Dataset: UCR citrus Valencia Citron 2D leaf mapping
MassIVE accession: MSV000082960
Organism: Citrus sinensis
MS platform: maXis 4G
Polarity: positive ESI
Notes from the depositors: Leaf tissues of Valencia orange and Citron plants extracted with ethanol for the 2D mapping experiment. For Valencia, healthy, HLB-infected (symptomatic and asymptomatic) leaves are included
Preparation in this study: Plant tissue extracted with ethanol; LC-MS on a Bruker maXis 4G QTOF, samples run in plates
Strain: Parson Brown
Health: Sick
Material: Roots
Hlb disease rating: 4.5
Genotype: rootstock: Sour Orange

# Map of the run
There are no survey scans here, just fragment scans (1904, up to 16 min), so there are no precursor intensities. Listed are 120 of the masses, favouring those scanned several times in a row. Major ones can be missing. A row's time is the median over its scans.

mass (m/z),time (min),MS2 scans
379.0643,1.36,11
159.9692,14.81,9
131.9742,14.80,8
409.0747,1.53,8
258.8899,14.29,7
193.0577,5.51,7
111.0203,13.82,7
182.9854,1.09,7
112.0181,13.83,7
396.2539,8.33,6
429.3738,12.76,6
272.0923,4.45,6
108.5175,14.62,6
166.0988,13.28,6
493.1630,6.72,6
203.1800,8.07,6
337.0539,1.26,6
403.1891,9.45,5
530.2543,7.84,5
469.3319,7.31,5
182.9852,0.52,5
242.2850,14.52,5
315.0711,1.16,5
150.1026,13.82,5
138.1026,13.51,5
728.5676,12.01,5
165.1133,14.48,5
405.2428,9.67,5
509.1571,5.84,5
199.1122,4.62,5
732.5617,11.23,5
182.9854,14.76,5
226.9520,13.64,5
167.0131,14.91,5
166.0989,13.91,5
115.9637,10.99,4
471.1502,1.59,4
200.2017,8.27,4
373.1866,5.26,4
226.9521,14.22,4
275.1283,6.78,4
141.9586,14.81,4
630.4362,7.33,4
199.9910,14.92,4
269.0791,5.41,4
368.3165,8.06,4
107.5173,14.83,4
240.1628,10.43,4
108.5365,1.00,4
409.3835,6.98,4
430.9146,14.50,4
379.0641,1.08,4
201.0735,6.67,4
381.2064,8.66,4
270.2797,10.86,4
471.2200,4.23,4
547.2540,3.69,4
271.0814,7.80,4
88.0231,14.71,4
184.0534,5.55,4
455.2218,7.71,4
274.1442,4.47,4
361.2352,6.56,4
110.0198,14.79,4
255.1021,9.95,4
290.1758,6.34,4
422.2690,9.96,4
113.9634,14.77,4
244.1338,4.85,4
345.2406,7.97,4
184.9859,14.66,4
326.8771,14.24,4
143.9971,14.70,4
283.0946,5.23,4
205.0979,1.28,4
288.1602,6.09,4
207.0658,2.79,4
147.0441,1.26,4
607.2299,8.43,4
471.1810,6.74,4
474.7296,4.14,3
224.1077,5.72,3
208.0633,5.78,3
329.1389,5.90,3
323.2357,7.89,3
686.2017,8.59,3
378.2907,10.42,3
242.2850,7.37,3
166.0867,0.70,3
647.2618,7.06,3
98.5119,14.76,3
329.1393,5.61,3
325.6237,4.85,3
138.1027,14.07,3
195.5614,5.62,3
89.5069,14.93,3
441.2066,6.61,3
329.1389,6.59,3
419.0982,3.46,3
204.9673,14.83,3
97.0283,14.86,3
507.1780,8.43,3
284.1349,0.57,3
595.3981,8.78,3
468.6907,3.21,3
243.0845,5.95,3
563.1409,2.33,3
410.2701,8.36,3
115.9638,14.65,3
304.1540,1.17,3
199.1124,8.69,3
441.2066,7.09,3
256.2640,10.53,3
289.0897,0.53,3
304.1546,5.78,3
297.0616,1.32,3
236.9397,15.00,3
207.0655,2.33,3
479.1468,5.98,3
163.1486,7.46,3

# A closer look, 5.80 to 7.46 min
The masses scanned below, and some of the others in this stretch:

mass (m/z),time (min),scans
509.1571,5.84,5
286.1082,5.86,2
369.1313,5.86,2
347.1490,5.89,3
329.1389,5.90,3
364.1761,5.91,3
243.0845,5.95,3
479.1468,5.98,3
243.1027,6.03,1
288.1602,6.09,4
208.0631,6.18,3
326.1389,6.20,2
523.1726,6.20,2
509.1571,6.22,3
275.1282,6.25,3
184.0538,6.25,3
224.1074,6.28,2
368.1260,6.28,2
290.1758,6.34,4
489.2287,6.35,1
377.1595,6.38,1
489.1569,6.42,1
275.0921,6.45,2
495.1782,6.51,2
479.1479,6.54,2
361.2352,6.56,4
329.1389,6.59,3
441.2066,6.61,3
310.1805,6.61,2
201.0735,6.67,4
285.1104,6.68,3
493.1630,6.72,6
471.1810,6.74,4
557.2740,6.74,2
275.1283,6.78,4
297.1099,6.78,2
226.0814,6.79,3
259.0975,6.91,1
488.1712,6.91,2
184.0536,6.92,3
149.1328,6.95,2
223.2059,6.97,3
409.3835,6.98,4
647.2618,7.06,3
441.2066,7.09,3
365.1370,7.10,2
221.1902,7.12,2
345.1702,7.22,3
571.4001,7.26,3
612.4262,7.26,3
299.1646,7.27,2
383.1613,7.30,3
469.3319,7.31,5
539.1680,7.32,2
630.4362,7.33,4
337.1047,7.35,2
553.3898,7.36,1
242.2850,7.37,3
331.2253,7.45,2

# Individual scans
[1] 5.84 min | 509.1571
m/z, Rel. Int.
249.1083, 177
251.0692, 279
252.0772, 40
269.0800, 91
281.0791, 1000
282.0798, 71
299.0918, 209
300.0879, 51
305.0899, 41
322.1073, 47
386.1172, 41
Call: C29H26NaO7+; most likely C29H26O7 as [M+Na]+. No structure assigned. This scan alone may not settle the call.

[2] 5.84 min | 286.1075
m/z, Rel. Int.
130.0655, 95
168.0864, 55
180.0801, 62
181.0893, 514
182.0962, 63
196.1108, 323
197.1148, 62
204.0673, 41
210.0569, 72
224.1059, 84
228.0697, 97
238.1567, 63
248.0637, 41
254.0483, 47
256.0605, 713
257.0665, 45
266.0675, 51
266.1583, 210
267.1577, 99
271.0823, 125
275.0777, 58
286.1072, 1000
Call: C16H16NO4+; most likely C16H15NO4 as [M+H]+. No structure assigned.
Annotated peaks:
- 286.1072 C16H16NO4+ (precursor)
- 256.0605 C14H10NO4+
- 224.1059 C15H14NO+
- 210.0569 C13H8NO2+
- 204.0673 C11H10NO3+
- 196.1108 C14H14N+
- 182.0962 C13H12N+
- 180.0801 C13H10N+
- 130.0655 C9H8N+

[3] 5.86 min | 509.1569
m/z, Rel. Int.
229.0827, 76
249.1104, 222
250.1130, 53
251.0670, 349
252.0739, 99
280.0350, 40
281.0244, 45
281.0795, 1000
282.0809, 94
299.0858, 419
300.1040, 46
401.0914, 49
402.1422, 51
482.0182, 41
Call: C29H26NaO7+; most likely C29H26O7 as [M+Na]+. No structure assigned. This scan alone may not settle the call.
Annotated peaks:
- 251.0670 C14H12NaO3+
- 229.0827 C12H14NaO3+

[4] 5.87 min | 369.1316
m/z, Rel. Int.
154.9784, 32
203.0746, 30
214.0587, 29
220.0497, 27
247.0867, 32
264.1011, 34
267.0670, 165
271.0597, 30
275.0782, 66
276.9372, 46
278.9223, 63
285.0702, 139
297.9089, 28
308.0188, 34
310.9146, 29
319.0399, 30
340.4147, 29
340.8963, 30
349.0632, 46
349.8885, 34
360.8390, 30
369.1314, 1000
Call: Ion formula probably C19H22NaO6+. This scan alone may not settle the call.

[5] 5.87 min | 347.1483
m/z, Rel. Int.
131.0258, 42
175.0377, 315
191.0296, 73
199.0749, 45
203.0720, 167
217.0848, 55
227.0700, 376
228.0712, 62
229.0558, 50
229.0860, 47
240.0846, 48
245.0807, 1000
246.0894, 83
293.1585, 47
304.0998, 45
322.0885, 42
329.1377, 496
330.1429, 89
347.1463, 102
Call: C19H23O6+; most likely C19H22O6 as [M+H]+. No structure assigned.
Structure candidates for C19H22O6 [M+H]+, most likely first:
- CC(C)CC(=O)OC1C(O)c2c(ccc3ccc(=O)oc23)OC1(C)C (0.47)
- CCC(C)C(=O)OC1C(O)c2c(ccc3ccc(=O)oc23)OC1(C)C (0.08)
- CC(C)CC(=O)OC1c2c(ccc3ccc(=O)oc23)OC(C)(C)C1O (0.03)
- not listed (0.42)
Annotated peaks:
- 347.1463 C19H23O6+ (precursor)
- 329.1377 C19H21O5+
- 245.0807 C14H13O4+
- 229.0860 C14H13O3+
- 227.0700 C14H11O3+
- 217.0848 C13H13O3+
- 203.0720 C12H11O3+
- 199.0749 C13H11O2+
- 175.0377 C10H7O3+

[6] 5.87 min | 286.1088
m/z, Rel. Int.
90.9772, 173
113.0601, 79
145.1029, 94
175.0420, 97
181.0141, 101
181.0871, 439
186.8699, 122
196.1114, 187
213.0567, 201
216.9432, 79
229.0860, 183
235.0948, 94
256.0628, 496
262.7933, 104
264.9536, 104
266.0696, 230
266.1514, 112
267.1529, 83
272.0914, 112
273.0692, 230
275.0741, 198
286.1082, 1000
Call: Ion formula probably C16H16NO4+. This scan alone may not settle the call.

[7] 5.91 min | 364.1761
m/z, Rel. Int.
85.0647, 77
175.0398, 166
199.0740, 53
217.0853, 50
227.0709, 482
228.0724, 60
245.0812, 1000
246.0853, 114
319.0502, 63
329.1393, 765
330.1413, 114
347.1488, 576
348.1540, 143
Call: Appears at about the same time as scan 5, and together they fit one molecule, C19H22O6, as [M+H]+ there and [M+NH4]+ here. Tentatively CC(C)CC(=O)OC1C(O)c2c(ccc3ccc(=O)oc23)OC1(C)C or a related isomer (C19H22O6, [M+NH4]+).
Structure candidates for C19H22O6 [M+NH4]+, most likely first:
- CC(C)CC(=O)OC1C(O)c2c(ccc3ccc(=O)oc23)OC1(C)C (0.34)
- CC(C)CC(=O)OC1c2c(ccc3ccc(=O)oc23)OC(C)(C)C1O (0.08)
- CCC(C)C(=O)OC1C(O)c2c(ccc3ccc(=O)oc23)OC1(C)C (0.06)
- CCC(C)C(=O)OC1c2c(ccc3ccc(=O)oc23)OC(C)(C)C1O (0.03)
- not listed (0.49)
Annotated peaks:
- 347.1488 C19H23O6+
- 329.1393 C19H21O5+
- 245.0812 C14H13O4+
- 217.0853 C13H13O3+
- 199.0740 C13H11O2+
- 175.0398 C10H7O3+
- 85.0647 C5H9O+

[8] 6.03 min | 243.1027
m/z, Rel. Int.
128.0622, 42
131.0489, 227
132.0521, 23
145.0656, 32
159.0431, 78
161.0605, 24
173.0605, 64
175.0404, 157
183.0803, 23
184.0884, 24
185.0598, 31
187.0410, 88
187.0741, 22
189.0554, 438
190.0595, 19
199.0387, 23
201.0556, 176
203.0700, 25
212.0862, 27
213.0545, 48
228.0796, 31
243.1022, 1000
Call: Composition C15H15O3+; not identified further. Likely class: Coumarins and derivatives.
Annotated peaks:
- 243.1022 C15H15O3+ (precursor)
- 213.0545 C13H9O3+
- 203.0700 C12H11O3+
- 201.0556 C12H9O3+
- 199.0387 C12H7O3+
- 189.0554 C11H9O3+
- 187.0741 C12H11O2+
- 185.0598 C12H9O2+
- 183.0803 C13H11O+
- 175.0404 C10H7O3+
- 173.0605 C11H9O2+
- 161.0605 C10H9O2+
- 159.0431 C10H7O2+
- 145.0656 C10H9O+
- 131.0489 C9H7O+

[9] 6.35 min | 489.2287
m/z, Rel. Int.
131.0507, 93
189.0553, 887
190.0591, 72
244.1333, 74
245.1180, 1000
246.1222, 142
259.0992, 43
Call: Composition C30H33O6+; not identified further.
Annotated peaks:
- 245.1180 C15H17O3+
- 189.0553 C11H9O3+

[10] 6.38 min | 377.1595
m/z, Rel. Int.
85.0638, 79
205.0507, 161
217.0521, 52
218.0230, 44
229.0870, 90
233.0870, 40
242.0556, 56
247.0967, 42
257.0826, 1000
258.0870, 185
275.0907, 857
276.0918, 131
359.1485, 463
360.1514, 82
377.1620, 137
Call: C20H25O7+; most likely C20H24O7 as [M+H]+. No structure assigned.
Annotated peaks:
- 377.1620 C20H25O7+ (precursor)
- 359.1485 C20H23O6+
- 275.0907 C15H15O5+
- 257.0826 C15H13O4+
- 247.0967 C14H15O4+
- 229.0870 C14H13O3+
- 205.0507 C11H9O4+
- 85.0638 C5H9O+

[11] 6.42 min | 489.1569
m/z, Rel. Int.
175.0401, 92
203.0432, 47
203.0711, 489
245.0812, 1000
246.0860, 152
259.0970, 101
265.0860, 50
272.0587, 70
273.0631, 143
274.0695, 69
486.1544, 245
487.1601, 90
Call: Composition C28H25O8+; not identified further.
Annotated peaks:
- 265.0860 C17H13O3+
- 259.0970 C15H15O4+
- 245.0812 C14H13O4+
- 203.0711 C12H11O3+
- 175.0401 C10H7O3+

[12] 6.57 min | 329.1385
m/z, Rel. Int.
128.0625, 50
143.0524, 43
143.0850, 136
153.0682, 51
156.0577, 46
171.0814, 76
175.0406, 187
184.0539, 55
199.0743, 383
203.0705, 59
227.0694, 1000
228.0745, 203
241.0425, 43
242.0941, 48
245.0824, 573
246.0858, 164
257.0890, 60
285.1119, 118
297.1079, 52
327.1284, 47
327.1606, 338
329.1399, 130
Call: Composition C19H21O5+; not identified further. Likely class: Coumarins and derivatives.
Structure candidates for C19H22O6 [M+H-H2O]+, most likely first:
- CC(C)CC(=O)OC1C(O)c2c(ccc3ccc(=O)oc23)OC1(C)C (0.08)
- CC(C)CC(=O)OC1c2c(ccc3ccc(=O)oc23)OC(C)(C)C1O (0.05)
- not listed (0.87)
Annotated peaks:
- 329.1399 C19H21O5+ (precursor)
- 285.1119 C17H17O4+
- 245.0824 C14H13O4+
- 227.0694 C14H11O3+
- 203.0705 C12H11O3+
- 199.0743 C13H11O2+
- 175.0406 C10H7O3+
- 171.0814 C12H11O+
- 143.0850 C11H11+

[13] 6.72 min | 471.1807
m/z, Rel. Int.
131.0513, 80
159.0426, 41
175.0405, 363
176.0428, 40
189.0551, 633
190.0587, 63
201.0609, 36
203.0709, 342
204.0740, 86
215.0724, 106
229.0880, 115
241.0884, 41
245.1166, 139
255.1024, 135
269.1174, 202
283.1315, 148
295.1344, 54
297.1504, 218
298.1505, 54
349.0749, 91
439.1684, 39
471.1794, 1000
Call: C29H27O6+; most likely C29H26O6 as [M+H]+. No structure assigned. Likely class: Coumarins and derivatives.
Annotated peaks:
- 471.1794 C29H27O6+ (precursor)
- 297.1504 C19H21O3+
- 295.1344 C19H19O3+
- 283.1315 C18H19O3+
- 269.1174 C17H17O3+
- 255.1024 C16H15O3+
- 245.1166 C15H17O3+
- 229.0880 C14H13O3+
- 203.0709 C12H11O3+
- 189.0551 C11H9O3+
- 175.0405 C10H7O3+
- 159.0426 C10H7O2+

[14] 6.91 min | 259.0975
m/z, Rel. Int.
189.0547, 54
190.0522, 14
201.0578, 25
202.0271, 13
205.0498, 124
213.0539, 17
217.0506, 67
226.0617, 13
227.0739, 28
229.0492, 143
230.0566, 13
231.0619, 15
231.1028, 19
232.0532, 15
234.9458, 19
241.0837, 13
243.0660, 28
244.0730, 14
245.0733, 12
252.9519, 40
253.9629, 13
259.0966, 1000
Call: C15H15O4+; most likely C15H14O4 as [M+H]+. No structure assigned.
Annotated peaks:
- 259.0966 C15H15O4+ (precursor)
- 243.0660 C14H11O4+
- 241.0837 C15H13O3+
- 231.1028 C14H15O3+
- 229.0492 C13H9O4+
- 217.0506 C12H9O4+
- 213.0539 C13H9O3+
- 205.0498 C11H9O4+
- 189.0547 C11H9O3+

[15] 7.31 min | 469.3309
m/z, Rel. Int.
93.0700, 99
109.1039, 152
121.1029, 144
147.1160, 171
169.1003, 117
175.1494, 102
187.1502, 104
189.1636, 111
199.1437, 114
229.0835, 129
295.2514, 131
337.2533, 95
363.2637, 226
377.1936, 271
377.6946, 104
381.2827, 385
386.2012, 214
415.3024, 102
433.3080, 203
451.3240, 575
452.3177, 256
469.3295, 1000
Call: Composition C30H45O4+; not identified further.

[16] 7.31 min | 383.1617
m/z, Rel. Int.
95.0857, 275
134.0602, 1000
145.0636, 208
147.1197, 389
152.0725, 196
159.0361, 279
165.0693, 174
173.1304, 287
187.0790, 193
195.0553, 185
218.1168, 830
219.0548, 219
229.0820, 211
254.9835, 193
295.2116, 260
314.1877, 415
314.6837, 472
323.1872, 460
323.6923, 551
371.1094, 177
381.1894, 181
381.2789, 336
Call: Ion formula probably C21H23N2O5+. This scan alone may not settle the call. Some main peaks are unassigned, so the spectrum may be mixed.

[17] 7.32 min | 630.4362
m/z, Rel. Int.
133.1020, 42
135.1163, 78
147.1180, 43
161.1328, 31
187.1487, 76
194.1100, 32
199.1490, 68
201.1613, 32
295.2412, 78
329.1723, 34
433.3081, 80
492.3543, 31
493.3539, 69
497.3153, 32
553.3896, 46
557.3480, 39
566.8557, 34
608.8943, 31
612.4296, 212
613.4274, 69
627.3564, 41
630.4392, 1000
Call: Ion formula probably C37H60NO7+.
Structure candidates for C37H59NO7 [M+H]+, most likely first:
- CC(=O)OCC1(C)C(OC(C)=O)CCC2(C)C1CCC1(C)C2CC=C2C3C(C(=O)NC(C)CO)(CCC(C)C3(C)O)CCC21C (0.38)
- CC(=O)OCC1(C)C(OC(C)=O)CCC2(C)C1CCC1(C)C2CC=C2C3C(C(=O)NCCCO)(CCC(C)C3(C)O)CCC21C (0.08)
- CC(=O)OC1CC23COCC(C)(C1OC(=O)C(N)C(C)C)C2CCC1C3=CCC2(C)C(C(=O)O)C(C)(C(C)C(C)C)CCC12C (0.04)
- not listed (0.50)
Annotated peaks:
- 630.4392 C37H60NO7+ (precursor)
- 612.4296 C37H58NO6+
- 557.3480 C33H49O7+
- 553.3896 C35H53O5+
- 493.3539 C29H49O6+
- 329.1723 C20H25O4+
- 295.2412 C22H31+
- 199.1490 C15H19+
- 187.1487 C14H19+
- 161.1328 C12H17+
- 147.1180 C11H15+
- 135.1163 C10H15+
- 133.1020 C10H13+

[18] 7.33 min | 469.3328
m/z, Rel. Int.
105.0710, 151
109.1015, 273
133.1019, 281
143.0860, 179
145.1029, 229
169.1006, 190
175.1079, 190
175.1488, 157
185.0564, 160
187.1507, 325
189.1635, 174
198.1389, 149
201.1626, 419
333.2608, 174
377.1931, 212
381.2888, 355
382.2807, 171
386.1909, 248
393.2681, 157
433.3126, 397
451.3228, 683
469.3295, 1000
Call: Ion formula probably C30H45O4+.

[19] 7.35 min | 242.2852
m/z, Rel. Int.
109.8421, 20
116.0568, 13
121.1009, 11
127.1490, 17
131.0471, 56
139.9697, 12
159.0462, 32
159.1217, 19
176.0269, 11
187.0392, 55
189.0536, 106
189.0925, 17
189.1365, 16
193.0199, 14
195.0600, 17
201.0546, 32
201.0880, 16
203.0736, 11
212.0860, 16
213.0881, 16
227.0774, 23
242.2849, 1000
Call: Composition C16H36N+; not identified further. This scan alone may not settle the call.

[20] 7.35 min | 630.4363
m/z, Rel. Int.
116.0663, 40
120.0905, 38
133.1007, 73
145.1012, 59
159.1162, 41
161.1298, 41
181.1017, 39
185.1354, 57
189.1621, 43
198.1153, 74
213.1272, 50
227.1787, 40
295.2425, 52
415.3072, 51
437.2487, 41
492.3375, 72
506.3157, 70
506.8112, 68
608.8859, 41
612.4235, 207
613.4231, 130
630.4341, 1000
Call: Ion formula probably C35H61NNaO7+. This scan alone may not settle the call.
Annotated peaks:
- 630.4341 C35H61NNaO7+ (precursor)
- 612.4235 C35H59NNaO6+
- 437.2487 C22H38NaO7+
- 415.3072 C23H43O6+
- 295.2425 C22H31+
- 213.1272 C15H17O+
- 181.1017 C14H13+
- 159.1162 C12H15+
- 145.1012 C11H13+
- 133.1007 C10H13+

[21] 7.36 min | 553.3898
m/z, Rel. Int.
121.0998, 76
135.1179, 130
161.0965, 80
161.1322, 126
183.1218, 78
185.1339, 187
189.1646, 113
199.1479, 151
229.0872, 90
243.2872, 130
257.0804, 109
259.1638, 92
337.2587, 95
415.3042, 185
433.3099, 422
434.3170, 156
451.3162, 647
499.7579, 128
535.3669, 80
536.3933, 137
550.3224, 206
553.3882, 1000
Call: Ion formula probably C35H53O5+.

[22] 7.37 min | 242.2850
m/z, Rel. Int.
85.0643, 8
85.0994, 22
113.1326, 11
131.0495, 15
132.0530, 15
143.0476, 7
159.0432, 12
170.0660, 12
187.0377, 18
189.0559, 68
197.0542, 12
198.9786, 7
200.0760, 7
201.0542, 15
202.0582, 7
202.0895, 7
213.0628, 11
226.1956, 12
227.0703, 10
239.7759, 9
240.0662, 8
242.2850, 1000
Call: Composition C16H36N+; not identified further. This scan alone may not settle the call.

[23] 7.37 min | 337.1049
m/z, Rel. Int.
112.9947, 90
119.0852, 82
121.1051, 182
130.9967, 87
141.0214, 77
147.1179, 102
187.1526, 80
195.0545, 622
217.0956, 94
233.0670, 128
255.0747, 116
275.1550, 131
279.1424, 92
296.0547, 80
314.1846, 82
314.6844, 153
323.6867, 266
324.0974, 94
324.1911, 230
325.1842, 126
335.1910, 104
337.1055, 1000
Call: Composition C18H18NaO5+; not identified further. Another ion of the same compound would help confirm this. Some main peaks are unassigned, so the spectrum may be mixed.

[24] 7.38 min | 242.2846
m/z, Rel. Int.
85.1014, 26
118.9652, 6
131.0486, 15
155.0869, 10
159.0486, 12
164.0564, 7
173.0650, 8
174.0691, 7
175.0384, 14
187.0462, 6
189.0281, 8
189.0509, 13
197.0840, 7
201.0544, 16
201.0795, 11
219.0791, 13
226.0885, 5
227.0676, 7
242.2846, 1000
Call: Composition C16H36N+; not identified further.

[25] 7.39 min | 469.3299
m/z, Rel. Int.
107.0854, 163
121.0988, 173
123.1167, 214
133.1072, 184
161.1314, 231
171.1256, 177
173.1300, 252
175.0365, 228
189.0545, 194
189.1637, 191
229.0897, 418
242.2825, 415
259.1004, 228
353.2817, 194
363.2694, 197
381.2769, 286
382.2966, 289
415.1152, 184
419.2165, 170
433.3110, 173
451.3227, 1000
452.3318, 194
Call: Ion formula probably C30H45O4+.

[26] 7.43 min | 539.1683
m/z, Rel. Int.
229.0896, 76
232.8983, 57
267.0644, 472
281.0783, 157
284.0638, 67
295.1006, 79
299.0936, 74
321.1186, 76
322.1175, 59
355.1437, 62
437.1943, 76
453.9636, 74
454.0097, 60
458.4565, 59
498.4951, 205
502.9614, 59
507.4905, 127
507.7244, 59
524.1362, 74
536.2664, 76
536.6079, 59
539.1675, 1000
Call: Composition C30H28NaO8+; not identified further. This scan alone may not settle the call.

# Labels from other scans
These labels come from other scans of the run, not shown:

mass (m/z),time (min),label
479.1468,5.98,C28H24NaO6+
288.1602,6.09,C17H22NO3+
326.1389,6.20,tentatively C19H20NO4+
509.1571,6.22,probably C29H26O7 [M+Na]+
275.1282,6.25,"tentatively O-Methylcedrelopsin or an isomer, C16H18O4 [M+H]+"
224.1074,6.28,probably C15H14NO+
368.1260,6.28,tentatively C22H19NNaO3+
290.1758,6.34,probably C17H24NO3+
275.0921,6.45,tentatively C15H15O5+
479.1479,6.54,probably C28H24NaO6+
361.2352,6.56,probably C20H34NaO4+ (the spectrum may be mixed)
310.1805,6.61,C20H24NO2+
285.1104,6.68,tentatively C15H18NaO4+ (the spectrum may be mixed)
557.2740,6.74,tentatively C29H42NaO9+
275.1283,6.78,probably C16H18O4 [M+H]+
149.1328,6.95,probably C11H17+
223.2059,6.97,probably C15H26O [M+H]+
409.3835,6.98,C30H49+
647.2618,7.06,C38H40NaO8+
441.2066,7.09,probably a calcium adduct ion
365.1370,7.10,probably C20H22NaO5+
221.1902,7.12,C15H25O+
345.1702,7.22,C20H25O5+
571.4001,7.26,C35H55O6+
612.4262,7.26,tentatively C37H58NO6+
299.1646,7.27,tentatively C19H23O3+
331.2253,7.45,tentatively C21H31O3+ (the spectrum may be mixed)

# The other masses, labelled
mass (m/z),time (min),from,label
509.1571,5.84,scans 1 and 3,probably C29H26O7 [M+Na]+
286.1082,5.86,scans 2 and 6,probably C16H15NO4 [M+H]+
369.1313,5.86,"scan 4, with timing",probably [M+Na]+ of the molecule that gives 364.1761 (C19H22O6)
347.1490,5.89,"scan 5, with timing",probably [M+H]+ of the molecule that gives 364.1761 (C19H22O6)
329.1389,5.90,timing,probably [M+H-H2O]+ of the molecule that gives 364.1761 (C19H22O6)
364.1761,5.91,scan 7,"tentatively CC(C)CC(=O)OC1C(O)c2c(ccc3ccc(=O)oc23)OC1(C)C or an isomer, C19H22O6 [M+NH4]+"
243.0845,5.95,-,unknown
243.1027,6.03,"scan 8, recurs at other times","C15H15O3+ (perhaps background, or a peak's tail)"
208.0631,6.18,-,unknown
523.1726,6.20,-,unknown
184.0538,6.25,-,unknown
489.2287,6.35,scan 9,C30H33O6+
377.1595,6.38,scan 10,probably C20H24O7 [M+H]+
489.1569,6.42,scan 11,C28H25O8+
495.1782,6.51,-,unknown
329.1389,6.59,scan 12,C19H21O5+
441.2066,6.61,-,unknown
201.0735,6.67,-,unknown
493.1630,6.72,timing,probably [M+Na]+ of the molecule that gives 471.1810 (C29H26O6)
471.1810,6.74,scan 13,probably C29H26O6 [M+H]+
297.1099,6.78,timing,probably [M+Na]+ of the molecule that gives 275.1283 (C16H18O4)
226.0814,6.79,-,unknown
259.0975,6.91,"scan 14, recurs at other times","probably C15H14O4 [M+H]+ (perhaps background, or a peak's tail)"
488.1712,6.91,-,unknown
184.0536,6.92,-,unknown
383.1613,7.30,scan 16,tentatively C21H23N2O5+ (the spectrum may be mixed)
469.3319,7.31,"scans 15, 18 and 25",probably C30H45O4+
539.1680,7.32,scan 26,probably C30H28NaO8+
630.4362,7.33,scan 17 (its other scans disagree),tentatively C37H60NO7+
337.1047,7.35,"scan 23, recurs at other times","probably C18H18NaO5+ (the spectrum may be mixed) (perhaps background, or a peak's tail)"
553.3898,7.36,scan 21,tentatively C35H53O5+
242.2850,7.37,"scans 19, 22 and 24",probably C16H36N+

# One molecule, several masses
- At 5.91 min, 4 masses probably come from one molecule, tentatively CC(C)CC(=O)OC1C(O)c2c(ccc3ccc(=O)oc23)OC1(C)C or an isomer (C19H22O6): 364.1761 [M+NH4]+, 347.1490 [M+H]+, 369.1313 [M+Na]+ and 329.1389 [M+H-H2O]+.
- At 6.74 min, 2 masses probably come from one molecule, C29H26O6: 471.1810 [M+H]+ and 493.1630 [M+Na]+.
- At 6.78 min, 2 masses probably come from one molecule, C16H18O4: 275.1283 [M+H]+ and 297.1099 [M+Na]+.